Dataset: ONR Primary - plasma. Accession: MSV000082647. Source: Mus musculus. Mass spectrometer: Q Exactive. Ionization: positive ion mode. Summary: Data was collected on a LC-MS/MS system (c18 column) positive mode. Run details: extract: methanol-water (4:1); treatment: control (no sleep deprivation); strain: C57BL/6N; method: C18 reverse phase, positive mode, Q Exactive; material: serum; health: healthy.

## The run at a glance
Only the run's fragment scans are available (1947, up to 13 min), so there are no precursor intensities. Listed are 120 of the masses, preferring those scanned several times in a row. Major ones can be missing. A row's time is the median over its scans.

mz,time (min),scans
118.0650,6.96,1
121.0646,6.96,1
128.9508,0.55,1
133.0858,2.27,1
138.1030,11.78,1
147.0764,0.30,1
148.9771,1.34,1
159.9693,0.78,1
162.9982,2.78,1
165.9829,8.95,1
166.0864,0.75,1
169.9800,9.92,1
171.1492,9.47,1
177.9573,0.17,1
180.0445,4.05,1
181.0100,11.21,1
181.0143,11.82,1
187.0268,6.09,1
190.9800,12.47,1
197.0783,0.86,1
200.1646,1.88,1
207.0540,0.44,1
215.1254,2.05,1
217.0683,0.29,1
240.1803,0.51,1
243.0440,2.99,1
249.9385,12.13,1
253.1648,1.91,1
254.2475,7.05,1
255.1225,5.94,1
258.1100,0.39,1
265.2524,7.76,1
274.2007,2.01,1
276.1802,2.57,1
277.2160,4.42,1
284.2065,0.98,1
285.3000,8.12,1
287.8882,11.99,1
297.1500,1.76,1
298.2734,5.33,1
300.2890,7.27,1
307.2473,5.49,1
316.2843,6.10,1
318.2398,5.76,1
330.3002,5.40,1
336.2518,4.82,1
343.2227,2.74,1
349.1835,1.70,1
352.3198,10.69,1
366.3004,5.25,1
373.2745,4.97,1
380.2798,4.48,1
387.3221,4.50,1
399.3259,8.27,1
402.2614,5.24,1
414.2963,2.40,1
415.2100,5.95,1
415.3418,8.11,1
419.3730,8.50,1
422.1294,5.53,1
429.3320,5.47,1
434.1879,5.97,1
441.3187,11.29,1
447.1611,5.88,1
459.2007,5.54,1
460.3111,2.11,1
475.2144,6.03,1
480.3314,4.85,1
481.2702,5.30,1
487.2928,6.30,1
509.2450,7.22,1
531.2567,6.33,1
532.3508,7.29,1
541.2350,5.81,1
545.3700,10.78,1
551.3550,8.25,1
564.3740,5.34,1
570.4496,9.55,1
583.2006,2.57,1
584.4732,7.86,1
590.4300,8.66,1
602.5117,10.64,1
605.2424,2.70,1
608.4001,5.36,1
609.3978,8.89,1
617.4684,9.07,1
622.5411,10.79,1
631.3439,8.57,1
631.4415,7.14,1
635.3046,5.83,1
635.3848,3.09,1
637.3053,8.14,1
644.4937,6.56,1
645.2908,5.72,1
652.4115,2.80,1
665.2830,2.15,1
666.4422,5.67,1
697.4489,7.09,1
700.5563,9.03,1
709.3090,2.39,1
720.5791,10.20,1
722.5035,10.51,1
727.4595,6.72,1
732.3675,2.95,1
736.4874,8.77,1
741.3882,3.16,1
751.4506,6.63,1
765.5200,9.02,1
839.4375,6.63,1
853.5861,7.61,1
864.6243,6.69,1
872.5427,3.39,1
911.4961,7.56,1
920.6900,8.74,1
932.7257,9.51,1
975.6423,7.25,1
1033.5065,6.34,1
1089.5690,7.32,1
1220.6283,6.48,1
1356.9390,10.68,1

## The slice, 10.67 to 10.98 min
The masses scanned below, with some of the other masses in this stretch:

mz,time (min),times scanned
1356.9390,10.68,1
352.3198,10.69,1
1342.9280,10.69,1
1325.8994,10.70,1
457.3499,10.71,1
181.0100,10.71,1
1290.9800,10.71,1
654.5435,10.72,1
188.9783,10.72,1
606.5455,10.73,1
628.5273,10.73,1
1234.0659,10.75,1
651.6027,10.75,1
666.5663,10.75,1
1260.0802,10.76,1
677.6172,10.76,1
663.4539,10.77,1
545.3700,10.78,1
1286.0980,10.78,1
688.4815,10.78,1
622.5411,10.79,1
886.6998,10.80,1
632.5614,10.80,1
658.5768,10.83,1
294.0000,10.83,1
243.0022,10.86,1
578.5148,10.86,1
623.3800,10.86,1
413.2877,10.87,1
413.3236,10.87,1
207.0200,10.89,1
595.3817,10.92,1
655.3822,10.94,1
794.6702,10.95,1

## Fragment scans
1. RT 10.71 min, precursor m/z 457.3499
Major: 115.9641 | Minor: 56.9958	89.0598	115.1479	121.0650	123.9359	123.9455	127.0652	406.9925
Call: Low-mass fragments fit 121.0650 C8H9O+, 115.1479 C8H19+, 89.0598 C4H9O2+.

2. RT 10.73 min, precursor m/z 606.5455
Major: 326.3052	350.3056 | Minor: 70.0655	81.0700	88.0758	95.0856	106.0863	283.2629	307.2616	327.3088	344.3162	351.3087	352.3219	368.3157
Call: Ion formula probably C38H72NO4+. (p = 0.85)

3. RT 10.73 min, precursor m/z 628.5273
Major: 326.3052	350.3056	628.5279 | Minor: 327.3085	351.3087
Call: Ion formula probably C38H71NNaO4+. Another ion of the same compound would help confirm this. (p = 0.83)

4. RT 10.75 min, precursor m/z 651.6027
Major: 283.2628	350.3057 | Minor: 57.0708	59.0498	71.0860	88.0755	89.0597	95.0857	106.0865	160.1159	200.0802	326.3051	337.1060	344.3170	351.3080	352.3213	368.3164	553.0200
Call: Ion formula probably C40H79N2O4+. (p = 0.84)

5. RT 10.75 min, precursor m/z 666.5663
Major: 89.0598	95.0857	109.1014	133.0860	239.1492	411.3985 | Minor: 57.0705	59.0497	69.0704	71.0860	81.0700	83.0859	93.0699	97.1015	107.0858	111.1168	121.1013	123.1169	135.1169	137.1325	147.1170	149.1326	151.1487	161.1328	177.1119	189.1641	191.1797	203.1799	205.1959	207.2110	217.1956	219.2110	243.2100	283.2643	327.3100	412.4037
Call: Low-mass fragments fit 123.1169 C9H15+, 109.1014 C8H13+, 95.0857 C7H11+, 89.0598 C4H9O2+, 81.0700 C6H9+.

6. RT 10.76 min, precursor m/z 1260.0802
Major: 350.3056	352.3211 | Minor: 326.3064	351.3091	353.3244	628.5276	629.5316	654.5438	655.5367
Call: Ion formula probably C80H143N2O8+. (p = 0.51)

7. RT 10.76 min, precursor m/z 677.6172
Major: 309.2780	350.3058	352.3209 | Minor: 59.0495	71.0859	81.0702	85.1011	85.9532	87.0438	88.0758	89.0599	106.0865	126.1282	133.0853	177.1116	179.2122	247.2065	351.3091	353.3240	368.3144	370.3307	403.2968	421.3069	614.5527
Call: Ranked ion formulas (unconfirmed): C42H81N2O4+ 0.29. Low-mass fragments fit 106.0865 C4H12NO2+, 89.0599 C4H9O2+, 88.0758 C4H10NO+.

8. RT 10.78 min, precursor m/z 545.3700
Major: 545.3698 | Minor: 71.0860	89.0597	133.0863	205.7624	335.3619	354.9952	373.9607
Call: Low-mass fragments fit 89.0597 C4H9O2+, 71.0860 C5H11+.

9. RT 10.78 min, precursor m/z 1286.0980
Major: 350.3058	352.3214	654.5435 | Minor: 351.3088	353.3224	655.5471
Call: Ion C80H146N2NaO8+, likely [2M+Na]+ of C40H73NO4; structure open. (p = 0.92) Likely class: Fatty Acyls. Another ion of the same compound would help confirm this.

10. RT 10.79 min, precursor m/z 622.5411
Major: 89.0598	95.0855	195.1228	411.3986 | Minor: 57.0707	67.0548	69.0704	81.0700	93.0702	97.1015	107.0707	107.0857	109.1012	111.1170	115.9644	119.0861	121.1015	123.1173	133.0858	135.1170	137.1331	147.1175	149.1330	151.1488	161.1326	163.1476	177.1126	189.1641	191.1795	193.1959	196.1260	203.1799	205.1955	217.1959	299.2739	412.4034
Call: Low-mass fragments fit 149.1330 C11H17+, 109.1012 C8H13+, 95.0855 C7H11+, 89.0598 C4H9O2+, 81.0700 C6H9+.

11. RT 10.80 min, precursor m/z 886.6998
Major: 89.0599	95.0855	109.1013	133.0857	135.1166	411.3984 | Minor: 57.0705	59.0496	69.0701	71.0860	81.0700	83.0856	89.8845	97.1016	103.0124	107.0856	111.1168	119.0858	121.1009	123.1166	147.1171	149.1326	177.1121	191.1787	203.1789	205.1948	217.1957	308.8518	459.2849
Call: Low-mass fragments fit 135.1166 C10H15+, 123.1166 C9H15+, 109.1013 C8H13+, 95.0855 C7H11+, 89.0599 C4H9O2+.

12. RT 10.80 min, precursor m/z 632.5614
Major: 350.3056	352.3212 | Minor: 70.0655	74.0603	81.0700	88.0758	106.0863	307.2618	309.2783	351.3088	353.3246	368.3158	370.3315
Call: Comes out with scan 9, and together they fit one molecule, C40H73NO4, as [2M+Na]+ there and [M+H]+ here. That would make the ion C40H74NO4+.

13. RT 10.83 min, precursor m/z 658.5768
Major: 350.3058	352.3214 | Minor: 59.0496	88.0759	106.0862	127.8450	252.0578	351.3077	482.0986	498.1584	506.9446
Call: Ion formula probably C42H76NO4+. (p = 0.84)

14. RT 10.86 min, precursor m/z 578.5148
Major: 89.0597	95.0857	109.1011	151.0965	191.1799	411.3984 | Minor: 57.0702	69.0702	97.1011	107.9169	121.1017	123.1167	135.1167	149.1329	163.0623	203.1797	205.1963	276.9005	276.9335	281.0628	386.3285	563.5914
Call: Ranked ion formulas (unconfirmed): C36H68NO4+ 0.69. Low-mass fragments fit 151.0965 C6H15O4+, 123.1167 C9H15+, 109.1011 C8H13+, 95.0857 C7H11+, 89.0597 C4H9O2+.

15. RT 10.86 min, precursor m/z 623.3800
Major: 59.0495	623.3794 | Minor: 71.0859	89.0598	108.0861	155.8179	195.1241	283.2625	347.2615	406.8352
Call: Low-mass fragments fit 89.0598 C4H9O2+, 71.0859 C5H11+, 59.0495 C3H7O+.

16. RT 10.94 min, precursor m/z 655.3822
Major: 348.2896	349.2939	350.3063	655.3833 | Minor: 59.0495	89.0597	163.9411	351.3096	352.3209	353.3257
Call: Low-mass fragments fit 89.0597 C4H9O2+, 59.0495 C3H7O+.

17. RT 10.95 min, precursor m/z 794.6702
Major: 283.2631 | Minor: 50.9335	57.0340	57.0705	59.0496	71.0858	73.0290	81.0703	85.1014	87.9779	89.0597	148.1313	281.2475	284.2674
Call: Low-mass fragments fit 89.0597 C4H9O2+, 71.0858 C5H11+, 59.0496 C3H7O+, 57.0705 C4H9+.

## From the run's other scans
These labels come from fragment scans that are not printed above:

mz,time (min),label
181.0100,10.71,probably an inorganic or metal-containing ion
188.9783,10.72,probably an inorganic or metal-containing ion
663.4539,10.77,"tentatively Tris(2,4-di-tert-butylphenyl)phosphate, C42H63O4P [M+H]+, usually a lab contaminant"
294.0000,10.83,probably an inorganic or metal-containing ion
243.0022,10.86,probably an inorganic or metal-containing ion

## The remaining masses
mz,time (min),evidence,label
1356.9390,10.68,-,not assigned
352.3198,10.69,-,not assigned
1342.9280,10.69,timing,"probably [2M+NH4]+ of the molecule that gives 663.4539 (tentatively Tris(2,4-di-tert-butylphenyl)phosphate), usually a lab contaminant"
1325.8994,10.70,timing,"probably [2M+H]+ of the molecule that gives 663.4539 (tentatively Tris(2,4-di-tert-butylphenyl)phosphate), usually a lab contaminant"
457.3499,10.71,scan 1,not assigned
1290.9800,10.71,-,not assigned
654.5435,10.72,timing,probably [M+Na]+ of the molecule that gives 1286.0980 (C40H73NO4)
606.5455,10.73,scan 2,tentatively C38H72NO4+
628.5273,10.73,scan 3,tentatively C38H71NNaO4+
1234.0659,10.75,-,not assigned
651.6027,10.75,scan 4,tentatively C40H79N2O4+
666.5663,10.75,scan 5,not assigned
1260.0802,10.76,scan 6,tentatively C80H143N2O8+
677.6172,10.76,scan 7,not assigned
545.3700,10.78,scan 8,not assigned
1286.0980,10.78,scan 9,probably C40H73NO4 [2M+Na]+
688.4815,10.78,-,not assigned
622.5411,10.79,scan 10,not assigned
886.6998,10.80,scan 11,not assigned
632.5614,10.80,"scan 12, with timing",probably [M+H]+ of the molecule that gives 1286.0980 (C40H73NO4)
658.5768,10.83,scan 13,tentatively C42H76NO4+
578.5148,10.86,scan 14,not assigned
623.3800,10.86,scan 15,not assigned
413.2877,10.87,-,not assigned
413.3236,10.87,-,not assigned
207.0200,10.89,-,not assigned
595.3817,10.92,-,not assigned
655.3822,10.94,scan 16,not assigned
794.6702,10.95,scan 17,not assigned

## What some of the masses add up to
- At 10.77 min, 3 masses probably come from one molecule, tentatively Tris(2,4-di-tert-butylphenyl)phosphate (C42H63O4P), usually a lab contaminant: 663.4539 [M+H]+, 1325.8994 [2M+H]+ and 1342.9280 [2M+NH4]+.
- At 10.78 min, 3 masses probably come from one molecule, C40H73NO4: 1286.0980 [2M+Na]+, 632.5614 [M+H]+ and 654.5435 [M+Na]+.